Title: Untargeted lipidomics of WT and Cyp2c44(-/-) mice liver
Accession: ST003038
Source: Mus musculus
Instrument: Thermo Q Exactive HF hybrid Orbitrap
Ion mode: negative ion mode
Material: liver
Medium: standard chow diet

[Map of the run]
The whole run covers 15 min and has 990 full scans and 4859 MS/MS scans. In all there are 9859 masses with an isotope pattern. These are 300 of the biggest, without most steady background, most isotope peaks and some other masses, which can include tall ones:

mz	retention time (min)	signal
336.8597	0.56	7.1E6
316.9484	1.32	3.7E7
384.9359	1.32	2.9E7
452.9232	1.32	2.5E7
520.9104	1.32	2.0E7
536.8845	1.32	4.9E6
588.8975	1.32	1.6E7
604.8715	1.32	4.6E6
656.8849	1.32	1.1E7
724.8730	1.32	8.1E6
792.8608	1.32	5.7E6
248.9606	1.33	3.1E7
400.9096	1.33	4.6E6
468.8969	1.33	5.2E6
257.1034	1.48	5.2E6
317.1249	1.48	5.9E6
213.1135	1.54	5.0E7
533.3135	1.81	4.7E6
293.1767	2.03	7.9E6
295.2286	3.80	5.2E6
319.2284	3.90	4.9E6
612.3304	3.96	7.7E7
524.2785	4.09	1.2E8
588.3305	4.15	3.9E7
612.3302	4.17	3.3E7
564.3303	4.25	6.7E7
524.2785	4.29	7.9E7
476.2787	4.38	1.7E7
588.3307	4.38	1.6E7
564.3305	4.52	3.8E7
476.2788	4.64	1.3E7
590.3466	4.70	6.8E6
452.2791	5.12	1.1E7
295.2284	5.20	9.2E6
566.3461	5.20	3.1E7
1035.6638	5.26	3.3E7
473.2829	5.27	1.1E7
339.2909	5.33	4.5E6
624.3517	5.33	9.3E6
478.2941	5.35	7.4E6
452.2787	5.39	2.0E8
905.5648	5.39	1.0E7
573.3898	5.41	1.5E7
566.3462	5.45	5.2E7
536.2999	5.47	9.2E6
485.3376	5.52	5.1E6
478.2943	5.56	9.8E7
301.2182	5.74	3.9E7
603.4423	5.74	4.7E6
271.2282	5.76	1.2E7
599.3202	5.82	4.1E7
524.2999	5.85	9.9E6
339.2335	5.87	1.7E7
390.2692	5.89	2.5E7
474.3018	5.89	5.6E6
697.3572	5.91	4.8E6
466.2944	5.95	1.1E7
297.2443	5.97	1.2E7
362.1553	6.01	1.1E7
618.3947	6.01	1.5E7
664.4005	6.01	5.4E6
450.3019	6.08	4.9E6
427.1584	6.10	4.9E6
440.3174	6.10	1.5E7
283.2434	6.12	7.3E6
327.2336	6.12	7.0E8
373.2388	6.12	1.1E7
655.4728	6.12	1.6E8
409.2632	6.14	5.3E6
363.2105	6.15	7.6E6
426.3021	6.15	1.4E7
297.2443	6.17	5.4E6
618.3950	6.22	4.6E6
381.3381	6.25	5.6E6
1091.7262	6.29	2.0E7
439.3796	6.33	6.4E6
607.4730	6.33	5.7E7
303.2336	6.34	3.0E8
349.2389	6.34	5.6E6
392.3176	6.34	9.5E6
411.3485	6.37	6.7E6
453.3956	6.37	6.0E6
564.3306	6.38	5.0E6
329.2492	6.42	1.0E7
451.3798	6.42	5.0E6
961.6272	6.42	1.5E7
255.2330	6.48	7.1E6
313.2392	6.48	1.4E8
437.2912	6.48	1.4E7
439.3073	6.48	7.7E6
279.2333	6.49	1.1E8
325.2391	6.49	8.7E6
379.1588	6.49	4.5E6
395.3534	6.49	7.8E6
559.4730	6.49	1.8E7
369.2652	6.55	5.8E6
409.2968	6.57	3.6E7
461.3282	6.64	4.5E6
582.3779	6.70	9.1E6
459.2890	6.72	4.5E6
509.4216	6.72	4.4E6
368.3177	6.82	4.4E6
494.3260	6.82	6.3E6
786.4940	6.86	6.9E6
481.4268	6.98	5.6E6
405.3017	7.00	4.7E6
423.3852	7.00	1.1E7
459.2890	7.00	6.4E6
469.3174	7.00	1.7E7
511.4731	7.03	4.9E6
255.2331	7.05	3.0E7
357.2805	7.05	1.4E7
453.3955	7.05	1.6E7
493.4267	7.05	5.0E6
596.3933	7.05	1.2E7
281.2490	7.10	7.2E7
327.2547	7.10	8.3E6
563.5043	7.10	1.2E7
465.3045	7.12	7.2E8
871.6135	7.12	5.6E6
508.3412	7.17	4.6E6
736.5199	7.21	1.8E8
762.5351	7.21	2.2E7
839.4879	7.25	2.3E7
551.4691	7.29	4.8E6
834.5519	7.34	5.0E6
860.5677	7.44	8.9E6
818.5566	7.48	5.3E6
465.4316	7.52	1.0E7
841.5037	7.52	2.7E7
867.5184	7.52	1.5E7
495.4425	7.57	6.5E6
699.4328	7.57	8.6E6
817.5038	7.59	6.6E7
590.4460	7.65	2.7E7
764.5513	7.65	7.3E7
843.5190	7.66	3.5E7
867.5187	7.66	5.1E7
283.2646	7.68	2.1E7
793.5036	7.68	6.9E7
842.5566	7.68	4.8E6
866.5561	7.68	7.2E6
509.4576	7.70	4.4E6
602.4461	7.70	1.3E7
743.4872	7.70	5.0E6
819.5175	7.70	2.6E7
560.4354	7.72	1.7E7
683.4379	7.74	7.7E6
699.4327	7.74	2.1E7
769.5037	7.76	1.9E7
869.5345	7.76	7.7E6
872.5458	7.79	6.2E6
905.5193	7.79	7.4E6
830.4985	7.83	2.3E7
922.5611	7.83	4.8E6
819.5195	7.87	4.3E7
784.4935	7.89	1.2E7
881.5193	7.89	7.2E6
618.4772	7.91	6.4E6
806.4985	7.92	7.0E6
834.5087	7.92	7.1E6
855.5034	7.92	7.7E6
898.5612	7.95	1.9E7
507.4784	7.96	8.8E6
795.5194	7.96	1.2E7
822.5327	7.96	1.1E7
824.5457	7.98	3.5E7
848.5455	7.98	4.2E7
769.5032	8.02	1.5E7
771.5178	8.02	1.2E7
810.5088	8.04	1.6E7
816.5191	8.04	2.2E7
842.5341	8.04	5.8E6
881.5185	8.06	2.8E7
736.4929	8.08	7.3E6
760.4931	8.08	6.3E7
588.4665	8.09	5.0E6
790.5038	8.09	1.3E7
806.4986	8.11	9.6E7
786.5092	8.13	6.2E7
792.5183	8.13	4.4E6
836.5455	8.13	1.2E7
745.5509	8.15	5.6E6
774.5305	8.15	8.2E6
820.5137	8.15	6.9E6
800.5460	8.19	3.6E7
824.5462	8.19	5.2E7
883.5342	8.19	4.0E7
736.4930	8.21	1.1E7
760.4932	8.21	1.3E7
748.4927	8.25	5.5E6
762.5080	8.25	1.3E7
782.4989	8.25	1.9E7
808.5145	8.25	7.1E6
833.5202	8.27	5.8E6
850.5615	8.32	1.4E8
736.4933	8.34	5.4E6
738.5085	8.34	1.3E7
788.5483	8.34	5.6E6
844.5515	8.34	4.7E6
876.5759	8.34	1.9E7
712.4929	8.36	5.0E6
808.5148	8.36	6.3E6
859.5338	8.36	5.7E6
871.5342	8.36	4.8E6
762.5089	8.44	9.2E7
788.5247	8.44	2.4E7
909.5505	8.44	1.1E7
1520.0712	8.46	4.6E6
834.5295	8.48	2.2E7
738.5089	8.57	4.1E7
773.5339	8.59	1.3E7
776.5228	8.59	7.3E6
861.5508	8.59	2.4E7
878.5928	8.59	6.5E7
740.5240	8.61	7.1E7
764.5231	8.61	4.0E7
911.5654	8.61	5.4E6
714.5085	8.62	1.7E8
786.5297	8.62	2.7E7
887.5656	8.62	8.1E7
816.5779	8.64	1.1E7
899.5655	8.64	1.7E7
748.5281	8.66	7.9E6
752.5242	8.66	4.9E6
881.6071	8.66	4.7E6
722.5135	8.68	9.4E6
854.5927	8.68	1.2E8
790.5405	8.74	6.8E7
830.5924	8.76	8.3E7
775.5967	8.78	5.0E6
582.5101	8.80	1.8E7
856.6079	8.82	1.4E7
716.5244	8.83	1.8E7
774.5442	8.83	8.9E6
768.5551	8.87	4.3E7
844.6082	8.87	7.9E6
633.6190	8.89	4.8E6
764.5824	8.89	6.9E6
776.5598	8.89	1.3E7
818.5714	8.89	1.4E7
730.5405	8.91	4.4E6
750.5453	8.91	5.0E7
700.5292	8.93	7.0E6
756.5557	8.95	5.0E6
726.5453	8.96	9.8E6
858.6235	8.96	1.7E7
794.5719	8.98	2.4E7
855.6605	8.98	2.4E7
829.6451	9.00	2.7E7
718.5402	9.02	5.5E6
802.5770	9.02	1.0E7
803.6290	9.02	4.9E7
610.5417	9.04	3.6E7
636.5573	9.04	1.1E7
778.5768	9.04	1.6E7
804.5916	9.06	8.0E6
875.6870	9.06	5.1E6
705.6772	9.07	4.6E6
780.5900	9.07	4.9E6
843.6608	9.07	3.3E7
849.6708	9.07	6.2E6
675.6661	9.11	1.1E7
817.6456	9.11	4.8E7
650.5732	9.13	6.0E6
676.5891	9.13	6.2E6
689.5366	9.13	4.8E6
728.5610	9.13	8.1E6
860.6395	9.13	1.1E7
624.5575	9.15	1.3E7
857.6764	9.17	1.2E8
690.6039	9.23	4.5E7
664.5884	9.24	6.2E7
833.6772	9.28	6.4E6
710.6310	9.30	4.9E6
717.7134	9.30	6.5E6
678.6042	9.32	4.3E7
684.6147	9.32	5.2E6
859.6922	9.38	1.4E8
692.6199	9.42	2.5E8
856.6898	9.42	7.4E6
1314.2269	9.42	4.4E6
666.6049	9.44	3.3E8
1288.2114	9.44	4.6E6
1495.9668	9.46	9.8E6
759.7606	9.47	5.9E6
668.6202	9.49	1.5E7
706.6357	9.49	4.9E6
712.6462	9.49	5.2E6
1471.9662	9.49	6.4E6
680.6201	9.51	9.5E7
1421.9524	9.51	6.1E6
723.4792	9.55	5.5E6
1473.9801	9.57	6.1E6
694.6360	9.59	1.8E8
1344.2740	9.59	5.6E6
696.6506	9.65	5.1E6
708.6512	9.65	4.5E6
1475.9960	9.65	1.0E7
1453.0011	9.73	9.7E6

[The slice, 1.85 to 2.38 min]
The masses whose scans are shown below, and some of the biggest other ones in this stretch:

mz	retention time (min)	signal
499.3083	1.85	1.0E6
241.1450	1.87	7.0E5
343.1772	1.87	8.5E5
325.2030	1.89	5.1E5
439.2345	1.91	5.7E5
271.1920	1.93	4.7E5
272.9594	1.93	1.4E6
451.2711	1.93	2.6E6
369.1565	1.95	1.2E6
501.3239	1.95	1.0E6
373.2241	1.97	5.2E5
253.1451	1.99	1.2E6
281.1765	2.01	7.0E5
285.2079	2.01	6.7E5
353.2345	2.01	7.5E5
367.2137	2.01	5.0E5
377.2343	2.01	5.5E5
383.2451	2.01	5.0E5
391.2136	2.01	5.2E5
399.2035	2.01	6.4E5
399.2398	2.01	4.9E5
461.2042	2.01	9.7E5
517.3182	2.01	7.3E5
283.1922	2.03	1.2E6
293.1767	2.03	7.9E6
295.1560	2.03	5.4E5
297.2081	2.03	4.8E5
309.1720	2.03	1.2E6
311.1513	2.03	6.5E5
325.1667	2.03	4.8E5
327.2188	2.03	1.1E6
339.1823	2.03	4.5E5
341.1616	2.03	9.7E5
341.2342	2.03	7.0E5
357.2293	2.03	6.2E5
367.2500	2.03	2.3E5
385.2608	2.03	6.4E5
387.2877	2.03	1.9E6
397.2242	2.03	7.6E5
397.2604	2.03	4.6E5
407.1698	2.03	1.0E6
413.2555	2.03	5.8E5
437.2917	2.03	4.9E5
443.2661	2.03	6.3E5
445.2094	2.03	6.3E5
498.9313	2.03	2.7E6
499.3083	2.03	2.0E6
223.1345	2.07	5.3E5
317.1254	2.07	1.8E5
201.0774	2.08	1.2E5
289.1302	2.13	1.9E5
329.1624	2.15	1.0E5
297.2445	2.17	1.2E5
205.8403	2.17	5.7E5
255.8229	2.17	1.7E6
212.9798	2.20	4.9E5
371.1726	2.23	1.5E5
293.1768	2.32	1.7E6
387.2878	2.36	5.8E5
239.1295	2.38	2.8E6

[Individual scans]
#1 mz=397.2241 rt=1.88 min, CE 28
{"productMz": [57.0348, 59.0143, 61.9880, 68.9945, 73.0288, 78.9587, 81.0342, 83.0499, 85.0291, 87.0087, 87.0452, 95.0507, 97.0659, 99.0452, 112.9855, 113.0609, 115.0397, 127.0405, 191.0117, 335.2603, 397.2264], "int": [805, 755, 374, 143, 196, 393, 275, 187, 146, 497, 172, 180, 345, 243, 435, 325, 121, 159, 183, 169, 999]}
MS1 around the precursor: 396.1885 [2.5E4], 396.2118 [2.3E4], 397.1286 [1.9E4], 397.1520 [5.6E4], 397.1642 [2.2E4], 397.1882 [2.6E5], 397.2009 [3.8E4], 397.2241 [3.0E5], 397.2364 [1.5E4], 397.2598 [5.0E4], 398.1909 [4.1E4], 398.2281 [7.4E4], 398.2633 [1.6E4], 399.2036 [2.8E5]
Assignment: Low-mass fragments fit 127.0405 C6H7O3-, 115.0397 C5H7O3-, 113.0609 C6H9O2-, 99.0452 C5H7O2-, 97.0659 C6H9O-, 95.0507 C6H7O-, 87.0452 C4H7O2-, 87.0087 C3H3O3-, 85.0291 C4H5O2-, 59.0143 C2H3O2-, 57.0348 C3H5O-. Formula: undetermined. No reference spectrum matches. The spectrum may be mixed.

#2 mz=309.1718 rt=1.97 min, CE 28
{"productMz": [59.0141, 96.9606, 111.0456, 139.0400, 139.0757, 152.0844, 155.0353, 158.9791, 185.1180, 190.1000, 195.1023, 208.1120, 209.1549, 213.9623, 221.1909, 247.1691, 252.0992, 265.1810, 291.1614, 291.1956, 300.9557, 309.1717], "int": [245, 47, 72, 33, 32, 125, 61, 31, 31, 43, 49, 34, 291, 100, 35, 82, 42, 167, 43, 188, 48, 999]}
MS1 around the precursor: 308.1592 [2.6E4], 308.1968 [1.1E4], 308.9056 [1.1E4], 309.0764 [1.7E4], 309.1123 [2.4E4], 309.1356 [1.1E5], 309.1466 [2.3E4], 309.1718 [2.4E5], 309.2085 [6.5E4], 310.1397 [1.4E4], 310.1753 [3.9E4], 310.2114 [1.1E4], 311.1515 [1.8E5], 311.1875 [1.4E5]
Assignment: Composition C17H25O5-; not identified further. This scan alone may not settle the call. The spectrum may be mixed.
Fragment ions: m/z 309.1717 C17H25O5- precursor; m/z 291.1614 C17H23O4- (H2O lost); m/z 265.1810 C16H25O3- (CO2 lost); m/z 221.1909 C15H25O- (C2O4 lost); m/z 209.1549 C13H21O2- (C4H4O3 lost); m/z 195.1023 C11H15O3- (C6H10O2 lost); m/z 190.1000 C12H14O2-•; m/z 185.1180 C10H17O3- (C7H8O2 lost); m/z 155.0353 C7H7O4- (C10H18O lost); m/z 152.0844 C9H12O2-•; m/z 139.0757 C8H11O2- (C9H14O3 lost); m/z 139.0400 C7H7O3- (C10H18O2 lost); m/z 111.0456 C6H7O2- (C11H18O3 lost); m/z 59.0141 C2H3O2-

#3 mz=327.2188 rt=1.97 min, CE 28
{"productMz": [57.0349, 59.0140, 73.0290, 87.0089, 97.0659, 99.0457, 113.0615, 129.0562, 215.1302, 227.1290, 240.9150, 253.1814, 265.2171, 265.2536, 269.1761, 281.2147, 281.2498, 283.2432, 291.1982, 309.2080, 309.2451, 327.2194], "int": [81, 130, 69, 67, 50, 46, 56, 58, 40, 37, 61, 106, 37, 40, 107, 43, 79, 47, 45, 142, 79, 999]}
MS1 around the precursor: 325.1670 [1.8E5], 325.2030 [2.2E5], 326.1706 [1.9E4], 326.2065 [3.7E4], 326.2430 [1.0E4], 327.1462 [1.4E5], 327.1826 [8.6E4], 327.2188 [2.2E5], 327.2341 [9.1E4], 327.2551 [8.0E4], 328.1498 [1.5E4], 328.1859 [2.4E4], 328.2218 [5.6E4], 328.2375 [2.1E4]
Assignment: Composition C18H31O5-; not identified further.
Fragment ions: m/z 327.2194 C18H31O5- precursor; m/z 309.2080 C18H29O4- (H2O lost); m/z 291.1982 C18H27O3- (2 H2O lost); m/z 269.1761 C15H25O4- (C3H6O lost); m/z 265.2171 C17H29O2- (CH2O3 lost); m/z 253.1814 C15H25O3- (C3H6O2 lost); m/z 227.1290 C12H19O4- (C6H12O lost); m/z 215.1302 C11H19O4- (C7H12O lost); m/z 129.0562 C6H9O3- (C12H22O2 lost); m/z 113.0615 C6H9O2-; m/z 99.0457 C5H7O2-; m/z 97.0659 C6H9O-; m/z 87.0089 C3H3O3-; m/z 73.0290 C3H5O2-; m/z 59.0140 C2H3O2-; m/z 57.0349 C3H5O-

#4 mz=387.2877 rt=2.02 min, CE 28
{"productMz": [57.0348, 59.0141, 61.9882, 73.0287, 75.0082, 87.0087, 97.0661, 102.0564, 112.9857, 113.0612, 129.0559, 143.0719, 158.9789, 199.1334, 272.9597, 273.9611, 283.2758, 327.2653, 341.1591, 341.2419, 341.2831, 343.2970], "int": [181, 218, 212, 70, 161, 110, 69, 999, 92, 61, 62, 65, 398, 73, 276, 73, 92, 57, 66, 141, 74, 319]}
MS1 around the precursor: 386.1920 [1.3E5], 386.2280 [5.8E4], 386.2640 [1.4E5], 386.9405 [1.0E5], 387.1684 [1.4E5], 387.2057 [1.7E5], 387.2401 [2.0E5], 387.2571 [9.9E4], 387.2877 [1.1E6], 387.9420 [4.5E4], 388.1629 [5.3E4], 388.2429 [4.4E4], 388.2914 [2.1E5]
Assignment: Losses from the precursor: CO2 to 343.2970. Low-mass fragments fit 143.0719 C7H11O3-, 129.0559 C6H9O3-, 113.0612 C6H9O2-, 102.0564 C4H8NO2-, 97.0661 C6H9O-, 87.0087 C3H3O3-, 75.0082 C2H3O3-, 59.0141 C2H3O2-, 57.0348 C3H5O-. Formula: undetermined. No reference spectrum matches.

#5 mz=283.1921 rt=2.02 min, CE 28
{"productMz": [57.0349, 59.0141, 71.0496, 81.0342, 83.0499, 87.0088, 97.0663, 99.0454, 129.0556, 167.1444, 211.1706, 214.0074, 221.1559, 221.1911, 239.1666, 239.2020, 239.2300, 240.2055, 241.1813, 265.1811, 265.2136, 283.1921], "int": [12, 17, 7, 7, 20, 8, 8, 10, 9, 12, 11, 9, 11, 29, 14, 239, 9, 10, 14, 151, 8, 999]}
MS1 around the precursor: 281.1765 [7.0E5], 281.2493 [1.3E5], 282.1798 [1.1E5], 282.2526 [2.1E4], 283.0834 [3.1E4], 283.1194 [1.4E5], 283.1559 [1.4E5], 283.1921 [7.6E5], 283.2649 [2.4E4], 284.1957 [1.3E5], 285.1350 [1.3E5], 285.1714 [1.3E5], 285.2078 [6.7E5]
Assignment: Composition C16H27O4-; not identified further.
Fragment ions: m/z 283.1921 C16H27O4- precursor; m/z 265.1811 C16H25O3- (H2O lost); m/z 241.1813 C14H25O3- (C2H2O lost); m/z 239.2020 C15H27O2- (CO2 lost); m/z 239.1666 C14H23O3- (C2H4O lost); m/z 221.1911 C15H25O- (CH2O3 lost); m/z 221.1559 C14H21O2- (C2H6O2 lost); m/z 211.1706 C13H23O2- (C3H4O2 lost); m/z 167.1444 C11H19O- (C5H8O3 lost); m/z 99.0454 C5H7O2- (C11H20O2 lost); m/z 83.0499 C5H7O-; m/z 59.0141 C2H3O2-; m/z 57.0349 C3H5O-

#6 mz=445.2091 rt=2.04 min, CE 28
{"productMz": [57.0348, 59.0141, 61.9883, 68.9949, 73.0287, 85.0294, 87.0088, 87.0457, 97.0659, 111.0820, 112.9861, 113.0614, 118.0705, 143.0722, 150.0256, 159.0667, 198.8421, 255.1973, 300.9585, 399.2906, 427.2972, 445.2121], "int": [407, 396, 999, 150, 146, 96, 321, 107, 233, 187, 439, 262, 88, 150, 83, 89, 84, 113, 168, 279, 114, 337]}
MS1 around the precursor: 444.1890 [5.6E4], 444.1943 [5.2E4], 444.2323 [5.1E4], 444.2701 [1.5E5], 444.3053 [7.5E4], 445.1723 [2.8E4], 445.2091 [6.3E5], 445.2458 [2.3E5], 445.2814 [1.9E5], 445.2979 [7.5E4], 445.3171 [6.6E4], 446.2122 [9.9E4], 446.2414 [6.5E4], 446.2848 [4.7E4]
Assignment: Low-mass fragments fit 159.0667 C7H11O4-, 143.0722 C7H11O3-, 113.0614 C6H9O2-, 111.0820 C7H11O-, 97.0659 C6H9O-, 87.0457 C4H7O2-, 87.0088 C3H3O3-, 85.0294 C4H5O2-, 59.0141 C2H3O2-, 57.0348 C3H5O-. Formula: undetermined. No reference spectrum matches.

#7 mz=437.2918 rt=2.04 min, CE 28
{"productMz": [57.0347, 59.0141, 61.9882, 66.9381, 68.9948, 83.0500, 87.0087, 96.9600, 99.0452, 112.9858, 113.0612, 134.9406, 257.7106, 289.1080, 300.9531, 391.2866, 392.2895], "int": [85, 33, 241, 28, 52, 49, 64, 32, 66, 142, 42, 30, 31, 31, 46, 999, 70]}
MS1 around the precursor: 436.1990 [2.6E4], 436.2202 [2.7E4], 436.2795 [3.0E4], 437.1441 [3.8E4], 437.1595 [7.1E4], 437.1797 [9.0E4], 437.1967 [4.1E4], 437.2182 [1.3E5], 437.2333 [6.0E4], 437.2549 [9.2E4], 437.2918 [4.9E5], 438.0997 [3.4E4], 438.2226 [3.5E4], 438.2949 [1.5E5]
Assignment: Composition C25H41O6-; not identified further.
Fragment ions: m/z 391.2866 C24H39O4- (CH2O2 lost); m/z 113.0612 C6H9O2-; m/z 99.0452 C5H7O2-; m/z 87.0087 C3H3O3-; m/z 83.0500 C5H7O-; m/z 57.0347 C3H5O-

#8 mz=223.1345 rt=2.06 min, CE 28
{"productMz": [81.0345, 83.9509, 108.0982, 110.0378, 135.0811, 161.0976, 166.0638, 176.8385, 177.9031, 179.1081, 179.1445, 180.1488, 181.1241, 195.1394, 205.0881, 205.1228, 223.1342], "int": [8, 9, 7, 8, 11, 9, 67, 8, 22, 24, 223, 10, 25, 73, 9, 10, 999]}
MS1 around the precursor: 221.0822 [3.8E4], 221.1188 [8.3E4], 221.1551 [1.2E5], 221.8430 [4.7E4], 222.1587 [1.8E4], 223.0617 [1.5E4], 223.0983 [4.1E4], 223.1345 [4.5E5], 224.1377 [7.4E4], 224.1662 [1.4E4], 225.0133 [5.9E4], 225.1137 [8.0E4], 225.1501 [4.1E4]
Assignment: Composition C13H19O3-; not identified further.
Fragment ions: m/z 223.1342 C13H19O3- precursor; m/z 205.1228 C13H17O2- (H2O lost); m/z 195.1394 C12H19O2- (CO lost); m/z 181.1241 C11H17O2- (C2H2O lost); m/z 179.1445 C12H19O- (CO2 lost); m/z 179.1081 C11H15O2- (C2H4O lost); m/z 166.0638 C9H10O3-•; m/z 161.0976 C11H13O- (C2H6O2 lost); m/z 135.0811 C9H11O- (C4H8O2 lost)

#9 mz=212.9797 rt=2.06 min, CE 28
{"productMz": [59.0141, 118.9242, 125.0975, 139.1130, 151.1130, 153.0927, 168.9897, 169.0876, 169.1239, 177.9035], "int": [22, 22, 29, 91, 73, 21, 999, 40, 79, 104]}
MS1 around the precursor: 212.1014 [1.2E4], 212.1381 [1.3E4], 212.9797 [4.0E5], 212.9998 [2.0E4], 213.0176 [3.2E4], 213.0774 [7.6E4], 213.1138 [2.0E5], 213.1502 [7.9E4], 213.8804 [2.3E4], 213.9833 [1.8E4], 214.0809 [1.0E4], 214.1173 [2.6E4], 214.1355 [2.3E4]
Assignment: Likely PFBA, O=C(O)C(F)(F)C(F)(F)C(F)(F)F or a close isomer (C4HF7O2, [M-H]-). Likely class: Alkyl halides. The spectrum may be mixed.
Chance of each structure for C4HF7O2 [M-H]-: 0.48 PFBA, O=C(O)C(F)(F)C(F)(F)C(F)(F)F; 0.52 other
Fragment ions: m/z 168.9897 C3F7- (CO2 lost)

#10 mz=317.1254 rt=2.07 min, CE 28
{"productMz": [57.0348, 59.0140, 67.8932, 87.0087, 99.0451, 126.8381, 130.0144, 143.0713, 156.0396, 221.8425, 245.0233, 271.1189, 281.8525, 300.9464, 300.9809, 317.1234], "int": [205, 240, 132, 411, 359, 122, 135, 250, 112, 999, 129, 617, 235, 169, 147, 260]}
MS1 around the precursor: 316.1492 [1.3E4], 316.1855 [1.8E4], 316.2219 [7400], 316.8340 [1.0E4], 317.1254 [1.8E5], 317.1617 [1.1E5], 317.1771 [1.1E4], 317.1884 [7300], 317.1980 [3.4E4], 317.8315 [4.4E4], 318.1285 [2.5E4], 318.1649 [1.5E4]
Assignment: Ion formula probably C14H21O8-. The spectrum may be mixed.

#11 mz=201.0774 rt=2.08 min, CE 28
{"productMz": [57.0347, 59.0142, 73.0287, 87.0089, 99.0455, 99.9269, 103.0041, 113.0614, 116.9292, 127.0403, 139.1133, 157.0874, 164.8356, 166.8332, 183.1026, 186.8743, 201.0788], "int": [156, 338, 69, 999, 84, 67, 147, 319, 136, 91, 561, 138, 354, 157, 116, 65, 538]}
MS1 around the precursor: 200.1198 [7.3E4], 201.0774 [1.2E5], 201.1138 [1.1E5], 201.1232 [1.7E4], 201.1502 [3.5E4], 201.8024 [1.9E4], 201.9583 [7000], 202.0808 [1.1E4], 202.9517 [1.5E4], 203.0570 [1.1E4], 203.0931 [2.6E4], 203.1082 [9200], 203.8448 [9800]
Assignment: Ion formula probably C9H13O5-. The call may need more than this one scan. The spectrum may be mixed.
Fragment ions: m/z 201.0788 C9H13O5- precursor; m/z 157.0874 C8H13O3- (CO2 lost); m/z 127.0403 C6H7O3- (C3H6O2 lost); m/z 113.0614 C6H9O2- (C3H4O3 lost); m/z 103.0041 C3H3O4- (C6H10O lost); m/z 99.0455 C5H7O2- (C4H6O3 lost); m/z 87.0089 C3H3O3- (C6H10O2 lost); m/z 73.0287 C3H5O2- (C6H8O3 lost); m/z 59.0142 C2H3O2- (C7H10O3 lost); m/z 57.0347 C3H5O- (C6H8O4 lost)

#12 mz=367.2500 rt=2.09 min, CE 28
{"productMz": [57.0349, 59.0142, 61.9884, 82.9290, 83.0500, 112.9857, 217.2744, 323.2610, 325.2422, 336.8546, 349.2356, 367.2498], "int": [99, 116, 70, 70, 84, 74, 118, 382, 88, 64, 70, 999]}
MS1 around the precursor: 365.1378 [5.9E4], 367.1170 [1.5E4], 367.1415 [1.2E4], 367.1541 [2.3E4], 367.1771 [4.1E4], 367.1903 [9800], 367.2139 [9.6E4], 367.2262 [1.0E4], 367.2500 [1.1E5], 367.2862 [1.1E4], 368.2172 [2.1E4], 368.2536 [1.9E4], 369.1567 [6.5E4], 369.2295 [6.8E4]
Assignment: Composition C21H35O5-; not identified further.
Fragment ions: m/z 367.2498 C21H35O5- precursor; m/z 323.2610 C20H35O3- (CO2 lost); m/z 83.0500 C5H7O-; m/z 59.0142 C2H3O2-; m/z 57.0349 C3H5O-

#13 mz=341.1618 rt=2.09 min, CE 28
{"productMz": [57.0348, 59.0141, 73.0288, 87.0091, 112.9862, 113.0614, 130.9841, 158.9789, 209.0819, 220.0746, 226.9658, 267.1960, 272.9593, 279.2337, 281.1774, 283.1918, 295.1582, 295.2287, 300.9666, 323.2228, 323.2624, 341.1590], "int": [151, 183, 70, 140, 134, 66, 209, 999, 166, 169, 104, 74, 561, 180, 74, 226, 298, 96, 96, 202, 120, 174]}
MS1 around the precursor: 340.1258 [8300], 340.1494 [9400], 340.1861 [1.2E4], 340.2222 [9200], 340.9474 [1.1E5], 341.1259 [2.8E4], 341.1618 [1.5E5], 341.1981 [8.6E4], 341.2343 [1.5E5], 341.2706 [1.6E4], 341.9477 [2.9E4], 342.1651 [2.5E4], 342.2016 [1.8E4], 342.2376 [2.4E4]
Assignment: Composition C17H25O7-; not identified further. This scan alone may not settle the call. The spectrum may be mixed.

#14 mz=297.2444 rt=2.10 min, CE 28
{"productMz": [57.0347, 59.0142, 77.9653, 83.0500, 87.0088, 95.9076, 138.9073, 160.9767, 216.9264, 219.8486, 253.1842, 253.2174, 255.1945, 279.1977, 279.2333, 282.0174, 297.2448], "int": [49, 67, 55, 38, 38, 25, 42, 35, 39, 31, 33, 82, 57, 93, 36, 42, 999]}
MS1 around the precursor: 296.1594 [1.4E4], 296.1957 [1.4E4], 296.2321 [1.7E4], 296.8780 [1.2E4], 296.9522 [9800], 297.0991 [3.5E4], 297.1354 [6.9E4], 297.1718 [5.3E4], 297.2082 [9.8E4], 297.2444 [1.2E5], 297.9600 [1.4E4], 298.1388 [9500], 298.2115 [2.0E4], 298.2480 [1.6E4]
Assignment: Ion formula probably C18H33O3-. This scan alone may not settle the call. The spectrum may be mixed.

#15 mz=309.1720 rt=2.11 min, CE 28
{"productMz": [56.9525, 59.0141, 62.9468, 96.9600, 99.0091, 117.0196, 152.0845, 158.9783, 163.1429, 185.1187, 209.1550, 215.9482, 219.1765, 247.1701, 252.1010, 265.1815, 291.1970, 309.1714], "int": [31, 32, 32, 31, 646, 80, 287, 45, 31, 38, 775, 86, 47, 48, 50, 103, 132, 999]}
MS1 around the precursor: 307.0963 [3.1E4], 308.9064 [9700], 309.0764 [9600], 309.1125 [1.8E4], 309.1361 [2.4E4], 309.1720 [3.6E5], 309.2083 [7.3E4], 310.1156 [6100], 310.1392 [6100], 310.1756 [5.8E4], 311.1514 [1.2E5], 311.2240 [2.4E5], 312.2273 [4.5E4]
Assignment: Composition C17H25O5-; not identified further.
Fragment ions: m/z 309.1714 C17H25O5- precursor; m/z 265.1815 C16H25O3- (CO2 lost); m/z 247.1701 C16H23O2- (CH2O3 lost); m/z 219.1765 C15H23O- (C2H2O4 lost); m/z 209.1550 C13H21O2- (C4H4O3 lost); m/z 185.1187 C10H17O3- (C7H8O2 lost); m/z 152.0845 C9H12O2-•; m/z 117.0196 C4H5O4- (C13H20O lost); m/z 99.0091 C4H3O3-; m/z 59.0141 C2H3O2-

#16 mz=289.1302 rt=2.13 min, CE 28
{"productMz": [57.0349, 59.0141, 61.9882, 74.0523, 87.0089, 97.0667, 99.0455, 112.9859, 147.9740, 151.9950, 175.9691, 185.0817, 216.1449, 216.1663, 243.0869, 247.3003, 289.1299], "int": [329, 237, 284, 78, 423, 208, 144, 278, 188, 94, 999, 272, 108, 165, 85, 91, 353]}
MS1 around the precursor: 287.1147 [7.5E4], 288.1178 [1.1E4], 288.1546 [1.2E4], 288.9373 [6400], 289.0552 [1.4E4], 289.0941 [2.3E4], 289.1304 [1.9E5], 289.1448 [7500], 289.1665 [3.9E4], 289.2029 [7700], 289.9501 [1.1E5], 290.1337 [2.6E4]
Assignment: Ion formula probably C13H21O7-. This scan alone may not settle the call. Much of the strong signal is not assigned to this ion.

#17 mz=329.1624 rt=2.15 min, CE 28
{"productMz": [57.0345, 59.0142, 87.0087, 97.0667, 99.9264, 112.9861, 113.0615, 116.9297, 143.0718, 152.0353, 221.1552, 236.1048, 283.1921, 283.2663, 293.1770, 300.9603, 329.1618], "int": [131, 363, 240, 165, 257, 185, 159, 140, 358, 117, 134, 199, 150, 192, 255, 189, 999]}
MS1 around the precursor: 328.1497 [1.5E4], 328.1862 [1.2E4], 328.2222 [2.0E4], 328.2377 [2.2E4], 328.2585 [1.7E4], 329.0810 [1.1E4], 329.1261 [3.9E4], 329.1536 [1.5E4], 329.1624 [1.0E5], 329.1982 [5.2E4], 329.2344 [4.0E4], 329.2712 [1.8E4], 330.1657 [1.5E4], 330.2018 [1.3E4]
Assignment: Ion formula probably C16H25O7-. This scan alone may not settle the call. The spectrum may be mixed.
Fragment ions: m/z 329.1618 C16H25O7- precursor; m/z 236.1048 C13H16O4-•; m/z 221.1552 C14H21O2- (C2H4O5 lost); m/z 143.0718 C7H11O3- (C9H14O4 lost); m/z 113.0615 C6H9O2-; m/z 97.0667 C6H9O-; m/z 87.0087 C3H3O3-; m/z 59.0142 C2H3O2-; m/z 57.0345 C3H5O-

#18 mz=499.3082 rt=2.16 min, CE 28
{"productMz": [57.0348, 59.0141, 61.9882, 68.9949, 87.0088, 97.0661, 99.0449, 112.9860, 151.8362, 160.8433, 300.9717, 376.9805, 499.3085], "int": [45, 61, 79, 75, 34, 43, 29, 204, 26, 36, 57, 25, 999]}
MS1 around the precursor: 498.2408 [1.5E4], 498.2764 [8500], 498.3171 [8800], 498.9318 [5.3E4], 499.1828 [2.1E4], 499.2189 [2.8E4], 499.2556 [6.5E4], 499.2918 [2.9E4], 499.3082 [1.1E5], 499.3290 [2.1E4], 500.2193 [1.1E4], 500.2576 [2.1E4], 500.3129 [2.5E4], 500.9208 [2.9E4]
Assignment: Low-mass fragments fit 97.0661 C6H9O-, 87.0088 C3H3O3-, 59.0141 C2H3O2-, 57.0348 C3H5O-. Formula: undetermined. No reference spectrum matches. The spectrum may be mixed.

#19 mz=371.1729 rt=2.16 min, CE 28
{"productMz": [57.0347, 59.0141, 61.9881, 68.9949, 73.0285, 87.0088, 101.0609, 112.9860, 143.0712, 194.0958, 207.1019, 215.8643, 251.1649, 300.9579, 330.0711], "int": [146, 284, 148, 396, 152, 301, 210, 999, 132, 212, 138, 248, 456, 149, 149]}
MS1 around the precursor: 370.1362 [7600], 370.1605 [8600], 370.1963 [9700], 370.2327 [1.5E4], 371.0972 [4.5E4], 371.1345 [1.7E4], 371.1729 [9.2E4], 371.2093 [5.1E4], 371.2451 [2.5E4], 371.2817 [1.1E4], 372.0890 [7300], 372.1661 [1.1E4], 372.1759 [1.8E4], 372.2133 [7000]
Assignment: Low-mass fragments fit 101.0609 C5H9O2-, 87.0088 C3H3O3-, 59.0141 C2H3O2-, 57.0347 C3H5O-. Formula: undetermined. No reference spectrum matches. The spectrum may be mixed.

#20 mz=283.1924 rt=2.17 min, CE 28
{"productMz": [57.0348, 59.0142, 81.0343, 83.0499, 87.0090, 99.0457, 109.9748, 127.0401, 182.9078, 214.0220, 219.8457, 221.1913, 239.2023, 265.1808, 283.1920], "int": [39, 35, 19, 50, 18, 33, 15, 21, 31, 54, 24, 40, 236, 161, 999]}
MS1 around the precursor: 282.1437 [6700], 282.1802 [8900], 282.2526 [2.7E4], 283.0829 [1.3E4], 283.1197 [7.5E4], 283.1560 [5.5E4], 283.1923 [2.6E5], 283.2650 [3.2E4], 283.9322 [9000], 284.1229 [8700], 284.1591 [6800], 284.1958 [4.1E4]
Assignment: Composition C16H27O4-; not identified further.
Fragment ions: m/z 283.1920 C16H27O4- precursor; m/z 265.1808 C16H25O3- (H2O lost); m/z 239.2023 C15H27O2- (CO2 lost); m/z 221.1913 C15H25O- (CH2O3 lost); m/z 127.0401 C6H7O3- (C10H20O lost); m/z 99.0457 C5H7O2- (C11H20O2 lost); m/z 87.0090 C3H3O3- (C13H24O lost); m/z 83.0499 C5H7O-; m/z 81.0343 C5H5O-; m/z 59.0142 C2H3O2-; m/z 57.0348 C3H5O-

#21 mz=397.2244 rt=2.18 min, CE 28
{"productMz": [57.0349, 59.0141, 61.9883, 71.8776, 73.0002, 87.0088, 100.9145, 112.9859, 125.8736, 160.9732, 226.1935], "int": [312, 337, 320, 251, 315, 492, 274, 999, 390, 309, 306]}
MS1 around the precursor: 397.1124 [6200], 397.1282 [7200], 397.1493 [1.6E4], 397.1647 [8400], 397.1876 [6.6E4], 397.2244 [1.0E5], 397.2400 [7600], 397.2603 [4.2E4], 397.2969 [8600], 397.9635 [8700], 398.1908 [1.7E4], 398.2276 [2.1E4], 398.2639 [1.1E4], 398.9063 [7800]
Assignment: Ion formula probably C21H33O7-. This scan alone may not settle the call. The spectrum may be mixed.

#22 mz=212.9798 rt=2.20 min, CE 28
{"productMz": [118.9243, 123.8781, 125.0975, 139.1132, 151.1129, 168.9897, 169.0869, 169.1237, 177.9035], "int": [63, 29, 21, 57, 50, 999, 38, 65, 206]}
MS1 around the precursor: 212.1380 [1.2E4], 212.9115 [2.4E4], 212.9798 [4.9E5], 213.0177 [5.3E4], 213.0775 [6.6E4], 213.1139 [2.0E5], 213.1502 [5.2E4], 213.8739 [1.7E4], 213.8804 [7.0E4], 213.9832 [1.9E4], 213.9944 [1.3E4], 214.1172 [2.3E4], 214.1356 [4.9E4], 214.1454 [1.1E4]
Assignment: Likely PFBA, O=C(O)C(F)(F)C(F)(F)C(F)(F)F or a close isomer (C4HF7O2, [M-H]-). Likely class: Alkyl halides.
Chance of each structure for C4HF7O2 [M-H]-: 0.48 PFBA, O=C(O)C(F)(F)C(F)(F)C(F)(F)F; 0.52 other
Fragment ions: m/z 168.9897 C3F7- (CO2 lost)

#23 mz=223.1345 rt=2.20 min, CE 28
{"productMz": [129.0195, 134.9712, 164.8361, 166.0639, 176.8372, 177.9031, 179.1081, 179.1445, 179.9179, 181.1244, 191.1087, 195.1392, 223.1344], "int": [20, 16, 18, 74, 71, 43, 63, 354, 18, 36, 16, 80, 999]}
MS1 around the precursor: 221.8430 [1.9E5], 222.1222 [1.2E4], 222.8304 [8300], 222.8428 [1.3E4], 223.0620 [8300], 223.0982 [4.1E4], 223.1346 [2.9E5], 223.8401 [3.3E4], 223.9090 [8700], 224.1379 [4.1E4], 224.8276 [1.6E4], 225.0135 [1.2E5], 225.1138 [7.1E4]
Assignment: Composition C13H19O3-; not identified further.
Fragment ions: m/z 223.1344 C13H19O3- precursor; m/z 195.1392 C12H19O2- (CO lost); m/z 191.1087 C12H15O2- (CH4O lost); m/z 181.1244 C11H17O2- (C2H2O lost); m/z 179.1445 C12H19O- (CO2 lost); m/z 179.1081 C11H15O2- (C2H4O lost); m/z 166.0639 C9H10O3-•

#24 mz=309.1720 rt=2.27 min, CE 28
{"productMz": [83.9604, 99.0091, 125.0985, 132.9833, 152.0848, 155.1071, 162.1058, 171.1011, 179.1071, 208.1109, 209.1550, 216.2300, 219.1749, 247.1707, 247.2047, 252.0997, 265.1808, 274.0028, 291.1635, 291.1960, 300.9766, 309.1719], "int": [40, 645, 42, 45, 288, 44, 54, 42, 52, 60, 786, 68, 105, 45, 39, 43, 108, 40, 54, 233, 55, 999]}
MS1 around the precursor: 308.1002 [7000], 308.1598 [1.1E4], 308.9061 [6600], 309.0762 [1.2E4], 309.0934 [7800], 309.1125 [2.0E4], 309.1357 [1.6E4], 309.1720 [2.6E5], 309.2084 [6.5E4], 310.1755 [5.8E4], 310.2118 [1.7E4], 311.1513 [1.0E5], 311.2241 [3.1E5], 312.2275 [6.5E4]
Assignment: Composition C17H25O5-; not identified further.
Fragment ions: m/z 309.1719 C17H25O5- precursor; m/z 265.1808 C16H25O3- (CO2 lost); m/z 247.1707 C16H23O2- (CH2O3 lost); m/z 219.1749 C15H23O- (C2H2O4 lost); m/z 209.1550 C13H21O2- (C4H4O3 lost); m/z 179.1071 C11H15O2- (C6H10O3 lost); m/z 155.1071 C9H15O2- (C8H10O3 lost); m/z 152.0848 C9H12O2-•; m/z 99.0091 C4H3O3-

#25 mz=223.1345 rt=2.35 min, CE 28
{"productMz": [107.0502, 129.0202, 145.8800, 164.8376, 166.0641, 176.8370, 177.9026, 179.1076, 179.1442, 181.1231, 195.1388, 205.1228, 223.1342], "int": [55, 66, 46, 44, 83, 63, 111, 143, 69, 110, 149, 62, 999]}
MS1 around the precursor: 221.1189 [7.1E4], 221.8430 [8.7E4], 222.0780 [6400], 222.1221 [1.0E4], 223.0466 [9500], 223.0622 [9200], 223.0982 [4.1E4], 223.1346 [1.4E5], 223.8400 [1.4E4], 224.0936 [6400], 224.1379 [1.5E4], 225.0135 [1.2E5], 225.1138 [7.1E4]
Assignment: Likely formula C13H20O3 ([M-H]-, ion C13H19O3-).
Fragment ions: m/z 223.1342 C13H19O3- precursor; m/z 205.1228 C13H17O2- (H2O lost); m/z 195.1388 C12H19O2- (CO lost); m/z 181.1231 C11H17O2- (C2H2O lost); m/z 179.1442 C12H19O- (CO2 lost); m/z 179.1076 C11H15O2- (C2H4O lost); m/z 166.0641 C9H10O3-•; m/z 107.0502 C7H7O- (C6H12O2 lost)

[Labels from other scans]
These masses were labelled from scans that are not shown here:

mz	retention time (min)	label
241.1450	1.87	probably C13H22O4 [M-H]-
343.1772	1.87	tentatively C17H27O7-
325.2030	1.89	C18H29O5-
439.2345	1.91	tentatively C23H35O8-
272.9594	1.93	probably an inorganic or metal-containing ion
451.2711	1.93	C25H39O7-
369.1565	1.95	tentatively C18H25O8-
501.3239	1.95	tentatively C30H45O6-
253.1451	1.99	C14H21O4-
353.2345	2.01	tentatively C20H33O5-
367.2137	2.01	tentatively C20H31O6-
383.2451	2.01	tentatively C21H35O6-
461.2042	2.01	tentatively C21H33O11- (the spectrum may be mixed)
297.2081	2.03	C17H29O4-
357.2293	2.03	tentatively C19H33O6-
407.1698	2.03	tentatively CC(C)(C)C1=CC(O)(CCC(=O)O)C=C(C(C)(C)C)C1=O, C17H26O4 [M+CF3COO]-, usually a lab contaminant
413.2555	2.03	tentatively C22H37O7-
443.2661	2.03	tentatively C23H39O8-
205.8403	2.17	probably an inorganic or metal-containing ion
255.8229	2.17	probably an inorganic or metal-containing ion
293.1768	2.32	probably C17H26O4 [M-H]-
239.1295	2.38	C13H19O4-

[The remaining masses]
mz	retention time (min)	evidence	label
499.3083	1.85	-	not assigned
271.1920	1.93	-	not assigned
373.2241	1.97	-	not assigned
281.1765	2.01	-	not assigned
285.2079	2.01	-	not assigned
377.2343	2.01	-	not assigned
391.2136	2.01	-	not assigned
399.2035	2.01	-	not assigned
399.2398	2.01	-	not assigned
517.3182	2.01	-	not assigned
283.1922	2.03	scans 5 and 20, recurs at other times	C16H27O4- (perhaps background, or a peak's tail)
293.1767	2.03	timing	probably [M-H]- of the molecule that gives 407.1698 (tentatively CC(C)(C)C1=CC(O)(CCC(=O)O)C=C(C(C)(C)C)C1=O), usually a lab contaminant
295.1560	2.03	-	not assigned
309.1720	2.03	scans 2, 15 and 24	probably C17H25O5- (the spectrum may be mixed)
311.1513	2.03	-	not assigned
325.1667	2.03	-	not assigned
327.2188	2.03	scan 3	C18H31O5-
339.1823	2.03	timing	probably [M+HCOO]- of the molecule that gives 407.1698 (tentatively CC(C)(C)C1=CC(O)(CCC(=O)O)C=C(C(C)(C)C)C1=O), usually a lab contaminant
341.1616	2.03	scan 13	probably C17H25O7- (the spectrum may be mixed)
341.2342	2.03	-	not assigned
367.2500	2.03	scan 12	C21H35O5-
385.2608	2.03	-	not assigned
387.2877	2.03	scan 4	not assigned
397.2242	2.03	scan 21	tentatively C21H33O7- (the spectrum may be mixed)
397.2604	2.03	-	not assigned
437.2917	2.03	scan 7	C25H41O6-
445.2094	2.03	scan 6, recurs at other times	not assigned (perhaps background, or a peak's tail)
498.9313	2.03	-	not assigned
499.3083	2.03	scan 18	not assigned
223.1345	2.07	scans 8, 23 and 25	probably C13H20O3 [M-H]-
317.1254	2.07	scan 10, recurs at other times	tentatively C14H21O8- (the spectrum may be mixed) (perhaps background, or a peak's tail)
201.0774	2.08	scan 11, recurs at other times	tentatively C9H13O5- (the spectrum may be mixed) (perhaps background, or a peak's tail)
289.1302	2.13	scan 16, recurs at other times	tentatively C13H21O7- (the spectrum may be mixed) (perhaps background, or a peak's tail)
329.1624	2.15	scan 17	tentatively C16H25O7- (the spectrum may be mixed)
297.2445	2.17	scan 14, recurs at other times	tentatively C18H33O3- (the spectrum may be mixed) (perhaps background, or a peak's tail)
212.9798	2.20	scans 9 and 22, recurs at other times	likely PFBA or an isomer, C4HF7O2 [M-H]- (the spectrum may be mixed), usually a lab contaminant (perhaps background, or a peak's tail)
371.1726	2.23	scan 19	not assigned
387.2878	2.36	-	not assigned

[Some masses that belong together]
- At 2.03 min, 3 masses probably come from one molecule, tentatively CC(C)(C)C1=CC(O)(CCC(=O)O)C=C(C(C)(C)C)C1=O (C17H26O4), usually a lab contaminant: 407.1698 [M+CF3COO]-, 293.1767 [M-H]- and 339.1823 [M+HCOO]-.